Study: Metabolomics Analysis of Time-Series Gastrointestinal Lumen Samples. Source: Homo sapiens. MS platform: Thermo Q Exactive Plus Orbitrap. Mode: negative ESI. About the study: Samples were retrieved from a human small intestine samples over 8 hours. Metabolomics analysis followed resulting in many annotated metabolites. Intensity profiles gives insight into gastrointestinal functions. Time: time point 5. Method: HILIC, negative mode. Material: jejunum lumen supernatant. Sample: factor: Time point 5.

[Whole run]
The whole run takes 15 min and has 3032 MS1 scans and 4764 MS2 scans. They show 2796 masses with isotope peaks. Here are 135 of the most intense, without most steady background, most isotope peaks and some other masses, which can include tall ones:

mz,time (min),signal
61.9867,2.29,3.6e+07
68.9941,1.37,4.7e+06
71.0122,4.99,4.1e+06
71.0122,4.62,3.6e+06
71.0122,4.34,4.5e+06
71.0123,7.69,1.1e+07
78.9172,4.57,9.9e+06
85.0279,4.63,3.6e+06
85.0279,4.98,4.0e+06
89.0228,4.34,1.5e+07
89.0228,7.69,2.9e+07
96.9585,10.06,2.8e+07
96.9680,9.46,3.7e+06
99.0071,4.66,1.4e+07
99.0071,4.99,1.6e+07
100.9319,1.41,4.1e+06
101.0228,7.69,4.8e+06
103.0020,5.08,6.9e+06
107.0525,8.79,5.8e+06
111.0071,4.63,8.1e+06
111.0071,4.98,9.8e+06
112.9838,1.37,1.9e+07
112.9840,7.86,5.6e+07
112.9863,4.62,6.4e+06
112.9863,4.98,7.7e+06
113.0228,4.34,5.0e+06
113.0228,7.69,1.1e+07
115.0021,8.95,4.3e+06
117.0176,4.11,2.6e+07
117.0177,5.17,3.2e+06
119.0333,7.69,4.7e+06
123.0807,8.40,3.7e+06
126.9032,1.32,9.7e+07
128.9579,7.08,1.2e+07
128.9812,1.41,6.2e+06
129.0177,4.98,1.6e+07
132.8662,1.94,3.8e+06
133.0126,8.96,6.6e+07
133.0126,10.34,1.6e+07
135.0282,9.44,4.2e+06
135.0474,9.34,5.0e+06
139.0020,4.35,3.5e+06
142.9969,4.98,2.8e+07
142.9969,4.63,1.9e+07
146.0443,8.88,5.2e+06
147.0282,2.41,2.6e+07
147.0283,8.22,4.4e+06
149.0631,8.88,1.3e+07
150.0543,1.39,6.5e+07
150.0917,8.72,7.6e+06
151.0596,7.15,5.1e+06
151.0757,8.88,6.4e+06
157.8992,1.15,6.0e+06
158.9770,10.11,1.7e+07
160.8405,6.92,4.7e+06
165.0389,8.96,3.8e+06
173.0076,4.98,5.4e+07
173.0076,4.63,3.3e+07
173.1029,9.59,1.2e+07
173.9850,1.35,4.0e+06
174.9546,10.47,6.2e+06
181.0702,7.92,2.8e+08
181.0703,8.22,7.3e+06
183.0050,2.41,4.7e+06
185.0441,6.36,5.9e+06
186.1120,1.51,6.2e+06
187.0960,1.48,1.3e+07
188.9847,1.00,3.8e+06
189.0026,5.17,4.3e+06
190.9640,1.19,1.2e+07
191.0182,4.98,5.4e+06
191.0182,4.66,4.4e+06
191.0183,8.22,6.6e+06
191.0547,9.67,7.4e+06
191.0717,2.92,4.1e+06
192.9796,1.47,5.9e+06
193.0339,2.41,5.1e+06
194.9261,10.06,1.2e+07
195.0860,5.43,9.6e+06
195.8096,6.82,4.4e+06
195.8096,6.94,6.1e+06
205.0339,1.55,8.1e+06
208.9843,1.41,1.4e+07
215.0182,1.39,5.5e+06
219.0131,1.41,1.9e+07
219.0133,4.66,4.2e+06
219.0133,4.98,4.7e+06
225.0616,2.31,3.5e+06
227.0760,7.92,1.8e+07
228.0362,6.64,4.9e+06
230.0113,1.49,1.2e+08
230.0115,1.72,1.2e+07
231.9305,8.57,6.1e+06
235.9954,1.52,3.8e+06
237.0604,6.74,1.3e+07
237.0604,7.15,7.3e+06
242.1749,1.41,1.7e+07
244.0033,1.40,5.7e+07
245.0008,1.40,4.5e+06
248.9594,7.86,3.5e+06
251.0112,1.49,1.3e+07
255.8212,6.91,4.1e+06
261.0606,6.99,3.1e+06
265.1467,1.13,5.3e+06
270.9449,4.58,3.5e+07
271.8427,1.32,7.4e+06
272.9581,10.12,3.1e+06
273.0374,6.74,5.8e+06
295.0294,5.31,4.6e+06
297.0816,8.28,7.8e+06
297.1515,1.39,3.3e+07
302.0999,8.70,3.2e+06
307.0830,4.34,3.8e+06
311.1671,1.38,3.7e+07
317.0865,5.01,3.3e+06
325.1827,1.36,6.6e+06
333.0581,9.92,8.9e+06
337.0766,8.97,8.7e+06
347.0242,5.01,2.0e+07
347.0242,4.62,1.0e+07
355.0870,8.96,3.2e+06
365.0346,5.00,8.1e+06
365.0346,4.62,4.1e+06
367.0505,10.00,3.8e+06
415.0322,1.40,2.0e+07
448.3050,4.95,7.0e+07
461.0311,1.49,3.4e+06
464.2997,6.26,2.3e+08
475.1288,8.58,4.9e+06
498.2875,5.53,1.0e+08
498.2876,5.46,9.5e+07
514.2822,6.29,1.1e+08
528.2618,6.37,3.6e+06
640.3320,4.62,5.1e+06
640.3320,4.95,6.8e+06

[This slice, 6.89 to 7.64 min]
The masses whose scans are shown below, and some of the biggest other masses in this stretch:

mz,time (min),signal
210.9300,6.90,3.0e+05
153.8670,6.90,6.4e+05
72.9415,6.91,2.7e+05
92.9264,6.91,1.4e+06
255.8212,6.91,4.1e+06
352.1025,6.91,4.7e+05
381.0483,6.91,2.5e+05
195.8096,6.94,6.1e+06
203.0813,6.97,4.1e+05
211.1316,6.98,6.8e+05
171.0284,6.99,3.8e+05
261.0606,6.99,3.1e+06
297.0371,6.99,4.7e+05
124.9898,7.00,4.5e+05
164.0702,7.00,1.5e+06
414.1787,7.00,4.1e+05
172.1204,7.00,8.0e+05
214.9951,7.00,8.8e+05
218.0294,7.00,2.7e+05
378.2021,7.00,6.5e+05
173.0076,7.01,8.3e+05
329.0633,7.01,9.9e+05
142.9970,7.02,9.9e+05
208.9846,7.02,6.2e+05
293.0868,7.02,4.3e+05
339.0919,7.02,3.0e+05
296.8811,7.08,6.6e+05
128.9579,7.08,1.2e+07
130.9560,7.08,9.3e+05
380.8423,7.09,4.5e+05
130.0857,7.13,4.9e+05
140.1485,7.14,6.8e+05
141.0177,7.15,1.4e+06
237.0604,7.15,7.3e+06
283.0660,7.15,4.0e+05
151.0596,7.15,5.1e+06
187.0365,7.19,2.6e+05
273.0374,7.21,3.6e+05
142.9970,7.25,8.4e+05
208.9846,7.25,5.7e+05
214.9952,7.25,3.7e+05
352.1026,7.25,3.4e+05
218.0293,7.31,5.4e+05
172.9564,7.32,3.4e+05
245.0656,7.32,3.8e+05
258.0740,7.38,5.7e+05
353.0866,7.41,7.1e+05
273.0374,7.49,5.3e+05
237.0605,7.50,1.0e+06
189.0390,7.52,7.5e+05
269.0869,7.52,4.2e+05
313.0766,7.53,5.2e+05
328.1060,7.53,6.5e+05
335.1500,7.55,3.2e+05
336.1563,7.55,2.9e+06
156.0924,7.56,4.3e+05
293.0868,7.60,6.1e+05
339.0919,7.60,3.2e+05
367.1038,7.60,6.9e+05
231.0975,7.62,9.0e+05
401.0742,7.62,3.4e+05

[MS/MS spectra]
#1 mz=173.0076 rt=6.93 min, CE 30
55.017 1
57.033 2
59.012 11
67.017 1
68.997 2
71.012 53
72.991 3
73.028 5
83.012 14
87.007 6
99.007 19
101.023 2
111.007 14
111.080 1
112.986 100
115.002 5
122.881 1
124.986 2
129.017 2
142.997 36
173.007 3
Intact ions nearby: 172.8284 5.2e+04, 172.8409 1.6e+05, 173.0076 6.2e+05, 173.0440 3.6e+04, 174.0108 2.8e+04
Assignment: Neutral formula C6H6O6 ([M-H]-); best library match Dehydroascorbic acid, SMILES O=C1OC(C(O)CO)C(=O)C1=O. Isomers are not excluded. Class: Lactones.
Peak assignments:
  m/z 173.007 C6H5O6- precursor
  m/z 142.997 C5H3O5- loss of CH2O
  m/z 129.017 C5H5O4- loss of CO2
  m/z 115.002 C4H3O4- loss of C2H2O2
  m/z 112.986 C4HO4- loss of C2H4O2
  m/z 111.007 C5H3O3- loss of CH2O3
  m/z 99.007 C4H3O3- loss of C2H2O3
  m/z 87.007 C3H3O3- loss of C3H2O3
  m/z 83.012 C4H3O2- loss of C2H2O4
  m/z 73.028 C3H5O2- loss of C3O4
  m/z 72.991 C2HO3-
  m/z 71.012 C3H3O2-
  m/z 68.997 C3HO2-
  m/z 67.017 C4H3O-
  m/z 59.012 C2H3O2- acetate or sugar cross-ring ion
  m/z 57.033 C3H5O-
  m/z 55.017 C3H3O-

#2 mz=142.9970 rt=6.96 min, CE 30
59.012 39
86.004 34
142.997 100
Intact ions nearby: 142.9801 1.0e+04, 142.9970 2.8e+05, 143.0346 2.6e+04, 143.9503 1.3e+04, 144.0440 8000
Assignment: Best ion formula, uncertain: C5H3O5-. A better scan would help confirm this. (p = 0.88).
Peak assignments:
  m/z 142.997 C5H3O5- precursor
  m/z 59.012 C2H3O2- loss of C3O3

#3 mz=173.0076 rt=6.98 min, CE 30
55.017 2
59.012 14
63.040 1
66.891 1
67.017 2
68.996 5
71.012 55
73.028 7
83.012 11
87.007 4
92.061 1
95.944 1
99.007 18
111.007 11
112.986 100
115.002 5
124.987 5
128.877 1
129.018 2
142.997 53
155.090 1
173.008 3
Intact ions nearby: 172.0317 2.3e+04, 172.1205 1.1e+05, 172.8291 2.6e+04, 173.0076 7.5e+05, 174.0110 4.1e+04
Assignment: Level 2: Dehydroascorbic acid | C6H6O6 | [M-H]- | O=C1OC(C(O)CO)C(=O)C1=O.
Peak assignments:
  m/z 173.008 C6H5O6- precursor
  m/z 142.997 C5H3O5- loss of CH2O
  m/z 129.018 C5H5O4- loss of CO2
  m/z 115.002 C4H3O4- loss of C2H2O2
  m/z 112.986 C4HO4- loss of C2H4O2
  m/z 111.007 C5H3O3- loss of CH2O3
  m/z 99.007 C4H3O3- loss of C2H2O3
  m/z 87.007 C3H3O3- loss of C3H2O3
  m/z 83.012 C4H3O2- loss of C2H2O4
  m/z 73.028 C3H5O2- loss of C3O4
  m/z 71.012 C3H3O2-
  m/z 68.996 C3HO2-
  m/z 67.017 C4H3O-
  m/z 59.012 C2H3O2- acetate or sugar cross-ring ion
  m/z 55.017 C3H3O-

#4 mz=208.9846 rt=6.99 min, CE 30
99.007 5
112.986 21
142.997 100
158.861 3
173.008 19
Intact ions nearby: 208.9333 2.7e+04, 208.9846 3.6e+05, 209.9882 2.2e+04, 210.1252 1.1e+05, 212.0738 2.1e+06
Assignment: Likely Dehydroascorbic acid, O=C1OC(C(O)CO)C(=O)C1=O (C6H6O6, [M+Cl]-). (p = 0.80).
Candidates for C6H6O6 [M+Cl]-, with the chance of each:
  80% Dehydroascorbic acid, O=C1OC(C(O)CO)C(=O)C1=O
  20% none of these
Peak assignments:
  m/z 173.008 C6H5O6- loss of HCl
  m/z 142.997 C5H3O5- loss of CH3ClO
  m/z 112.986 C4HO4- loss of C2H5ClO2
  m/z 99.007 C4H3O3-

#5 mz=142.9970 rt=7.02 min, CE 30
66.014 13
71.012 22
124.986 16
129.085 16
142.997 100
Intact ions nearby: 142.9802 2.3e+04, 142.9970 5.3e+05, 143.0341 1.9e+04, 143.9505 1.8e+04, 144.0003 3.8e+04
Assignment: Best ion formula, uncertain: C5H3O5-. (p = 0.90).
Peak assignments:
  m/z 142.997 C5H3O5- precursor
  m/z 71.012 C3H3O2- loss of C2O3

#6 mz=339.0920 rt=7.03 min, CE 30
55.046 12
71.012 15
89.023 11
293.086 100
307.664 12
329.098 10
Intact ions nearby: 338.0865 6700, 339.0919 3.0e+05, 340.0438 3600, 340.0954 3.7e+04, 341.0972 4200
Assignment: Best ion formula, uncertain: C12H19O11-. (p = 0.51).
Peak assignments:
  m/z 293.086 C11H17O9- loss of CH2O2
  m/z 89.023 C3H5O3-
  m/z 71.012 C3H3O2-

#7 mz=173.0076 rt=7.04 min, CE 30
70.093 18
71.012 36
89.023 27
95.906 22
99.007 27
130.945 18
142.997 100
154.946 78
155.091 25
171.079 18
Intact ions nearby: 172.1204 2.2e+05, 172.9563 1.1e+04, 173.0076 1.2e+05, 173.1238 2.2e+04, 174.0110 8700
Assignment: Likely Dehydroascorbic acid, O=C1OC(C(O)CO)C(=O)C1=O (C6H6O6, [M-H]-). A better scan would help confirm this. (p = 0.87).
Candidates for C6H6O6 [M-H]-, with the chance of each:
  87% Dehydroascorbic acid, O=C1OC(C(O)CO)C(=O)C1=O
  13% none of these
Peak assignments:
  m/z 142.997 C5H3O5- loss of CH2O
  m/z 99.007 C4H3O3- loss of C2H2O3
  m/z 89.023 C3H5O3- loss of C3O3
  m/z 71.012 C3H3O2-

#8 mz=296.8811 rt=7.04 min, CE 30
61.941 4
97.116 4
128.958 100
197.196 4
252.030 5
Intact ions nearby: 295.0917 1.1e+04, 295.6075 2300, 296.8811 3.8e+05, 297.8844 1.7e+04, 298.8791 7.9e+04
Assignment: Likely inorganic or metal-containing ion. (p = 0.65)

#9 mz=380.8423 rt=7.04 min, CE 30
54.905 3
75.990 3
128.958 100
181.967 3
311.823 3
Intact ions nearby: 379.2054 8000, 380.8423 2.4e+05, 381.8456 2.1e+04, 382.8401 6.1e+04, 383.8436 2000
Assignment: Likely inorganic or metal-containing ion. (p = 0.65)

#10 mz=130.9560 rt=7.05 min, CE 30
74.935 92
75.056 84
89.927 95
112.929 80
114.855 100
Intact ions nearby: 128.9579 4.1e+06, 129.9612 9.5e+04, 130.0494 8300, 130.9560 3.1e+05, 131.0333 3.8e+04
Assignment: Likely inorganic or metal-containing ion. (p = 0.65)

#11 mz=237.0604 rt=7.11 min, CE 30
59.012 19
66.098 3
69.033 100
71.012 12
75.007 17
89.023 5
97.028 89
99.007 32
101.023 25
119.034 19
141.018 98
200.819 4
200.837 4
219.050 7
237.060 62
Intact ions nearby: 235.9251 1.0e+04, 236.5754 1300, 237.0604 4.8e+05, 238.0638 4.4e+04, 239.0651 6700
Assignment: Likely formula C8H14O8 ([M-H]-, ion C8H13O8-). (p = 0.95).
Candidates for C8H14O8 [M-H]-, with the chance of each:
  12% O=C1OC(C(O)C(O)C(O)CO)C(O)C1O
  5% O=C(O)C(=O)CC(O)C(O)C(O)C(O)CO
  5% 1,2,3,6,7,8-hexahydroxyoctane-4,5-dione, O=C(C(=O)C(O)C(O)CO)C(O)C(O)CO
  4% O=C(O)CC(C(=O)O)C(O)C(O)C(O)CO (in silico)
  74% none of these
Peak assignments:
  m/z 237.060 C8H13O8- precursor
  m/z 219.050 C8H11O7- loss of H2O
  m/z 141.018 C6H5O4-
  m/z 119.034 C4H7O4-
  m/z 101.023 C4H5O3-
  m/z 99.007 C4H3O3-
  m/z 97.028 C5H5O2-
  m/z 89.023 C3H5O3-
  m/z 75.007 C2H3O3-
  m/z 71.012 C3H3O2-
  m/z 69.033 C4H5O-
  m/z 59.012 C2H3O2-

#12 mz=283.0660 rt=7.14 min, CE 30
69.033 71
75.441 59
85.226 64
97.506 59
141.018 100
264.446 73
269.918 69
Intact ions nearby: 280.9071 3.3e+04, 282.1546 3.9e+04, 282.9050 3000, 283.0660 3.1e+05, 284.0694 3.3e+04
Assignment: Appears at about the same time as scan 11, and the two masses fit one molecule, C8H14O8, as [M-H]- there and [M+HCOO]- here. That would make the ion C9H15O10-.

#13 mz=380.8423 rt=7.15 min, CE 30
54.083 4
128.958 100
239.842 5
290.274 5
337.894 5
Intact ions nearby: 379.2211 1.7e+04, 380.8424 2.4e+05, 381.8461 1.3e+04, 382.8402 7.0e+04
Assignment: Likely inorganic or metal-containing ion. (p = 0.65)

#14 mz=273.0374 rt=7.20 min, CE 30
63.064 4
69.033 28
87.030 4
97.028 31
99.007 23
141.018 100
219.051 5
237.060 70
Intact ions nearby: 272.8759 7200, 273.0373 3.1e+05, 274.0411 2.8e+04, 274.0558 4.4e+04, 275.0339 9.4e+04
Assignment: Best ion formula, uncertain: C8H14ClO8-. (p = 0.60).
Candidates for C8H14O8 [M+Cl]-, with the chance of each:
  21% O=C1OC(C(O)C(O)C(O)CO)C(O)C1O
  11% O=C(O)C(=O)CC(O)C(O)C(O)C(O)CO
  5% 3,4,5-trihydroxy-6-(1,2,3-trihydroxypropyl)oxan-2-one, O=C1OC(C(O)C(O)CO)C(O)C(O)C1O
  4% 3-Deoxy-manno-oct-2-ulosonic acid, O=C(O)C1(O)CC(O)C(O)C(C(O)CO)O1
  3% O=C(O)C1(O)CC(O)C(C(O)C(O)CO)O1
  56% none of these
Peak assignments:
  m/z 237.060 C8H13O8- loss of HCl
  m/z 219.051 C8H11O7-
  m/z 141.018 C6H5O4-
  m/z 99.007 C4H3O3-
  m/z 97.028 C5H5O2-
  m/z 69.033 C4H5O-

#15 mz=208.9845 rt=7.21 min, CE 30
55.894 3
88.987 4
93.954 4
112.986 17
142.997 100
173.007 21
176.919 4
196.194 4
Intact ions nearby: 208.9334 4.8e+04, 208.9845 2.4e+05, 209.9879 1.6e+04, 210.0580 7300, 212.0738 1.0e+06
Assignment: Likely Dehydroascorbic acid, O=C1OC(C(O)CO)C(=O)C1=O (C6H6O6, [M+Cl]-). (p = 0.78).
Candidates for C6H6O6 [M+Cl]-, with the chance of each:
  78% Dehydroascorbic acid, O=C1OC(C(O)CO)C(=O)C1=O
  22% none of these
Peak assignments:
  m/z 173.007 C6H5O6- loss of HCl
  m/z 142.997 C5H3O5- loss of CH3ClO
  m/z 112.986 C4HO4- loss of C2H5ClO2
  m/z 88.987 C2HO4-

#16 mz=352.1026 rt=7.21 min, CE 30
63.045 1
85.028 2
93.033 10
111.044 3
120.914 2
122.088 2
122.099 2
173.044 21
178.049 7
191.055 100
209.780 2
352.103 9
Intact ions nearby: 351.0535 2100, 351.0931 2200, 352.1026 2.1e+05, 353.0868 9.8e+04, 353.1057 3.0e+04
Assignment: Likely formula C16H19NO8 ([M-H]-, ion C16H18NO8-). (p = 0.94).
Candidates for C16H19NO8 [M-H]-, with the chance of each:
  9% Nc1cc(C=CC(=O)OC2CC(O)(C(=O)O)CC(O)C2O)ccc1O
  6% Nc1ccc(C=CC(=O)OC2C(O)CC(O)(C(=O)O)CC2O)cc1O
  5% Nc1cc(C=CC(=O)OC2C(O)CC(O)(C(=O)O)CC2O)ccc1O
  5% Nc1ccc(C=CC(=O)OC2CC(O)(C(=O)O)CC(O)C2O)cc1O
  75% none of these
Peak assignments:
  m/z 352.103 C16H18NO8- precursor
  m/z 191.055 C7H11O6-
  m/z 178.049 C9H8NO3-
  m/z 173.044 C7H9O5-
  m/z 93.033 C6H5O-

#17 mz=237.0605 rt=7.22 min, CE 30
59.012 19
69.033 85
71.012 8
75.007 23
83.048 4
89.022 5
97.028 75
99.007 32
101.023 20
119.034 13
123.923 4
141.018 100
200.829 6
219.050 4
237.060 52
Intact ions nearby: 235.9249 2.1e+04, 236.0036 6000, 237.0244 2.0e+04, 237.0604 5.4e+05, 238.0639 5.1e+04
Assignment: The ion is C8H13O8-. (p = 1.00).
Peak assignments:
  m/z 237.060 C8H13O8- precursor
  m/z 141.018 C6H5O4-
  m/z 119.034 C4H7O4-
  m/z 101.023 C4H5O3-
  m/z 99.007 C4H3O3-
  m/z 97.028 C5H5O2-
  m/z 89.022 C3H5O3-
  m/z 75.007 C2H3O3-
  m/z 71.012 C3H3O2-
  m/z 69.033 C4H5O-
  m/z 59.012 C2H3O2-

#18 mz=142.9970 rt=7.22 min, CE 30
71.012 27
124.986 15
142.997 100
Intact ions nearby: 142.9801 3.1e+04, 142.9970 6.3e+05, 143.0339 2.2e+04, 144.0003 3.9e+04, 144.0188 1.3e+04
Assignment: Best ion formula, uncertain: C5H3O5-. A better scan would help confirm this. (p = 0.90).
Peak assignments:
  m/z 142.997 C5H3O5- precursor
  m/z 71.012 C3H3O2- loss of C2O3

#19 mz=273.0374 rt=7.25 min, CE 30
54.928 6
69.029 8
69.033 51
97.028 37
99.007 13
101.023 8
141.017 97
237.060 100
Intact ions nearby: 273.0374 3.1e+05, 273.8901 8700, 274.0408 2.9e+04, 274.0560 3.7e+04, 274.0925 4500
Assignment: Best ion formula, uncertain: C8H14ClO8-. (p = 0.60).
Candidates for C8H14O8 [M+Cl]-, with the chance of each:
  21% O=C1OC(C(O)C(O)C(O)CO)C(O)C1O
  11% O=C(O)C(=O)CC(O)C(O)C(O)C(O)CO
  5% 3,4,5-trihydroxy-6-(1,2,3-trihydroxypropyl)oxan-2-one, O=C1OC(C(O)C(O)CO)C(O)C(O)C1O
  4% 3-Deoxy-manno-oct-2-ulosonic acid, O=C(O)C1(O)CC(O)C(O)C(C(O)CO)O1
  3% O=C(O)C1(O)CC(O)C(C(O)C(O)CO)O1
  56% none of these
Peak assignments:
  m/z 237.060 C8H13O8- loss of HCl
  m/z 141.017 C6H5O4-
  m/z 101.023 C4H5O3-
  m/z 99.007 C4H3O3-
  m/z 97.028 C5H5O2-
  m/z 69.033 C4H5O-

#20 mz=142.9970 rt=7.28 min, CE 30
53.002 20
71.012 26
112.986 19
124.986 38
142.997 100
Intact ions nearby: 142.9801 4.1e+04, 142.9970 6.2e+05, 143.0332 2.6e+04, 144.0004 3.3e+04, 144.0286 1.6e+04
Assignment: The ion is C5H3O5-. (p = 0.91).
Peak assignments:
  m/z 142.997 C5H3O5- precursor
  m/z 112.986 C4HO4- loss of CH2O
  m/z 71.012 C3H3O2- loss of C2O3
  m/z 53.002 C3HO- loss of C2H2O4

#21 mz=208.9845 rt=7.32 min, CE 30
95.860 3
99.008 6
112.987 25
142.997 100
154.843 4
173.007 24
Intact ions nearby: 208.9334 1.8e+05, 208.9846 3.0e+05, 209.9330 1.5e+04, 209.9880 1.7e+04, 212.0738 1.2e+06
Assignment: Likely Dehydroascorbic acid, O=C1OC(C(O)CO)C(=O)C1=O (C6H6O6, [M+Cl]-). (p = 0.80).
Candidates for C6H6O6 [M+Cl]-, with the chance of each:
  80% Dehydroascorbic acid, O=C1OC(C(O)CO)C(=O)C1=O
  20% none of these
Peak assignments:
  m/z 173.007 C6H5O6- loss of HCl
  m/z 142.997 C5H3O5- loss of CH3ClO
  m/z 112.987 C4HO4- loss of C2H5ClO2
  m/z 99.008 C4H3O3-

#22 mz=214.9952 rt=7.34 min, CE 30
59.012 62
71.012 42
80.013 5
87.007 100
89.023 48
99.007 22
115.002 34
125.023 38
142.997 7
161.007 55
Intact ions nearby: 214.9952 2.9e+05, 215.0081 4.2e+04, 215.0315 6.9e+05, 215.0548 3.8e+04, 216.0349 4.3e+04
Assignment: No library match. Candidate ion formulas, none certain: C5H8ClO7-, score 0.26; C6H4ClN4O3-, score 0.14. Small ions: 142.997 C5H3O5-, 115.002 C4H3O4-, 89.023 C3H5O3-, 87.007 C3H3O3-, 71.012 C3H3O2-, 59.012 C2H3O2-. The spectrum may be mixed.

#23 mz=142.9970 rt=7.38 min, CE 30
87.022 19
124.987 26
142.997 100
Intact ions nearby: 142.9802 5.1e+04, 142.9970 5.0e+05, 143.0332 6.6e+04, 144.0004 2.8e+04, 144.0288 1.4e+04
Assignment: Best ion formula, uncertain: C5H3O5-. A better scan would help confirm this. (p = 0.90)

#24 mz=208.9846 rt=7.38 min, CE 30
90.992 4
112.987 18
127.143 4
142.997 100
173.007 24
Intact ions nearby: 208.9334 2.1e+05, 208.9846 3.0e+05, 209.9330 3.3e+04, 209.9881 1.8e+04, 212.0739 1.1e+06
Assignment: Likely Dehydroascorbic acid, O=C1OC(C(O)CO)C(=O)C1=O (C6H6O6, [M+Cl]-). (p = 0.79).
Candidates for C6H6O6 [M+Cl]-, with the chance of each:
  79% Dehydroascorbic acid, O=C1OC(C(O)CO)C(=O)C1=O
  21% none of these
Peak assignments:
  m/z 173.007 C6H5O6- loss of HCl
  m/z 142.997 C5H3O5- loss of CH3ClO
  m/z 112.987 C4HO4- loss of C2H5ClO2

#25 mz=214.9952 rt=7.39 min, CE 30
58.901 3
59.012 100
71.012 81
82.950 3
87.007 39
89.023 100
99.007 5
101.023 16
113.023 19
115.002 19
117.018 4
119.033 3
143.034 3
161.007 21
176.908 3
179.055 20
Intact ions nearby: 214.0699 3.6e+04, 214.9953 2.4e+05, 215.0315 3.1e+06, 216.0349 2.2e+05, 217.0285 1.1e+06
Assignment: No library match. Candidate ion formulas, none certain: C4H8O8P-, score 0.77; C5H8ClO7-, score 0.14. Top candidate: [M-H]- of C4H9O8P. Assuming C4H8O8P-: assigned ions: 115.002 C4H3O4-, 101.023 C4H5O3-, 99.007 C4H3O3-, 89.023 C3H5O3-, 87.007 C3H3O3-, 71.012 C3H3O2-, 59.012 C2H3O2-. The spectrum may be mixed.

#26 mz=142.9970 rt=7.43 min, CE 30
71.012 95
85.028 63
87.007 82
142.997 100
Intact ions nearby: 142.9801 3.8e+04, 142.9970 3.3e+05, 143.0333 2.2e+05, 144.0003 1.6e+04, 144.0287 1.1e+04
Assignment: The ion is C5H3O5-. A better scan would help confirm this. (p = 0.98).
Peak assignments:
  m/z 142.997 C5H3O5- precursor
  m/z 87.007 C3H3O3- loss of C2O2
  m/z 71.012 C3H3O2- loss of C2O3

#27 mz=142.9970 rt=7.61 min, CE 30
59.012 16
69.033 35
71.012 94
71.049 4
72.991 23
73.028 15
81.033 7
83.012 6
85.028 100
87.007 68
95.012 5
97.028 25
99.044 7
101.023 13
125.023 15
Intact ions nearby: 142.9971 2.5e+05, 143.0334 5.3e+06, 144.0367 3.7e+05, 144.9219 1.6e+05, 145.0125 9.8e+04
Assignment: The ion is C5H3O5-. The spectrum may be mixed.

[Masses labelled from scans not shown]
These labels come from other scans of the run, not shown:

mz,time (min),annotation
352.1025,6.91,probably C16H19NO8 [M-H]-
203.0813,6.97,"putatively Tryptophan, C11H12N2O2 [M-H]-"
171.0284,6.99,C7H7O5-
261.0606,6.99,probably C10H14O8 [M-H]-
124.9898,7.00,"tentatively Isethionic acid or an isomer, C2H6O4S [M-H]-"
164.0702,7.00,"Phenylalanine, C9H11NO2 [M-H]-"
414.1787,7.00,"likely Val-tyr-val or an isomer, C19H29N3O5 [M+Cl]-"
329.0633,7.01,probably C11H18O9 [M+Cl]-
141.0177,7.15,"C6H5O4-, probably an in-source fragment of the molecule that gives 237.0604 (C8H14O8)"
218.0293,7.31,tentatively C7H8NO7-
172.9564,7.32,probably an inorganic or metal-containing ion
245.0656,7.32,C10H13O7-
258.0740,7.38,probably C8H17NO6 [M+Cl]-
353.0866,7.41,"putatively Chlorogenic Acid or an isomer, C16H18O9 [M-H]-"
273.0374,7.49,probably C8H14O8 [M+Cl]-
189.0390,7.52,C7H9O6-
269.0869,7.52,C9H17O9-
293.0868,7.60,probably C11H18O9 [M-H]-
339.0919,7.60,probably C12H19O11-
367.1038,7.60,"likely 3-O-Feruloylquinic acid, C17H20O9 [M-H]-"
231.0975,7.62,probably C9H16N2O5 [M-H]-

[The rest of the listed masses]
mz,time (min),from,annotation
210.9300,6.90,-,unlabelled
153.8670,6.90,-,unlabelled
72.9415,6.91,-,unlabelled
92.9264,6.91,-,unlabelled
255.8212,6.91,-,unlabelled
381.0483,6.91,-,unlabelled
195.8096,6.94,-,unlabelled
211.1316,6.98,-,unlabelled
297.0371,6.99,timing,probably [M+Cl]- of the molecule that gives 261.0606 (C10H14O8)
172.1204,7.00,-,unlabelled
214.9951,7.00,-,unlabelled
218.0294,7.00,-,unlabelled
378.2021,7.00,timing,probably [M-H]- of the molecule that gives 414.1787 (likely Val-tyr-val or an isomer)
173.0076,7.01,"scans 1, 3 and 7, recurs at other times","putatively Dehydroascorbic acid, C6H6O6 [M-H]- (perhaps background, or a peak's tail)"
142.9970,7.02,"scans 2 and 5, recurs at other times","tentatively C5H3O5- (perhaps background, or a peak's tail)"
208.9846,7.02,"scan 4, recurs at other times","likely Dehydroascorbic acid, C6H6O6 [M+Cl]- (perhaps background, or a peak's tail)"
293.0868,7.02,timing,probably [M-H]- of the molecule that gives 329.0633 (C11H18O9)
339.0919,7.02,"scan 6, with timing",probably [M+HCOO]- of the molecule that gives 329.0633 (C11H18O9)
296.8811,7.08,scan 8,probably an inorganic or metal-containing ion
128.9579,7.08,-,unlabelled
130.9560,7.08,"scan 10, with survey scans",probably an isotope peak of 128.9579
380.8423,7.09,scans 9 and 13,probably an inorganic or metal-containing ion
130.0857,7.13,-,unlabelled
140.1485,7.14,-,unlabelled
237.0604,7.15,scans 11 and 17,probably C8H14O8 [M-H]-
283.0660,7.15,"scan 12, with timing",probably [M+HCOO]- of the molecule that gives 237.0604 (C8H14O8)
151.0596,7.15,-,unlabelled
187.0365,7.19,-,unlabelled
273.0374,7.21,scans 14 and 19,tentatively C8H14ClO8-
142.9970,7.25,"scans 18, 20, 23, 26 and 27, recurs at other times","tentatively C5H3O5- (perhaps background, or a peak's tail)"
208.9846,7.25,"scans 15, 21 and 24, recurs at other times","likely Dehydroascorbic acid, C6H6O6 [M+Cl]- (perhaps background, or a peak's tail)"
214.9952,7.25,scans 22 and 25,unlabelled
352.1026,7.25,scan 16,probably C16H19NO8 [M-H]-
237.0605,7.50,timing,probably [M-H]- of the molecule that gives 273.0374 (C8H14O8)
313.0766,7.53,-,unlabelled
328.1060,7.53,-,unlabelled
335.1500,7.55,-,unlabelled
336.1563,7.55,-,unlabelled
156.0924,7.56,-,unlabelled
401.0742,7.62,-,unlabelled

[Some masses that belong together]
- At 6.99 min, 2 masses probably come from one molecule, C10H14O8: 261.0606 [M-H]- and 297.0371 [M+Cl]-.
- At 7.00 min, 2 masses probably come from one molecule, likely Val-tyr-val or an isomer (C19H29N3O5): 414.1787 [M+Cl]- and 378.2021 [M-H]-.
- At 7.01 min, 3 masses probably come from one molecule, C11H18O9: 329.0633 [M+Cl]-, 293.0868 [M-H]- and 339.0919 [M+HCOO]-.
- At 7.15 min, 3 masses probably come from one molecule, C8H14O8: 237.0604 [M-H]-, 283.0660 [M+HCOO]- and 141.0177 fragment.
- At 7.49 min, 2 masses probably come from one molecule, C8H14O8: 273.0374 [M+Cl]- and 237.0605 [M-H]-.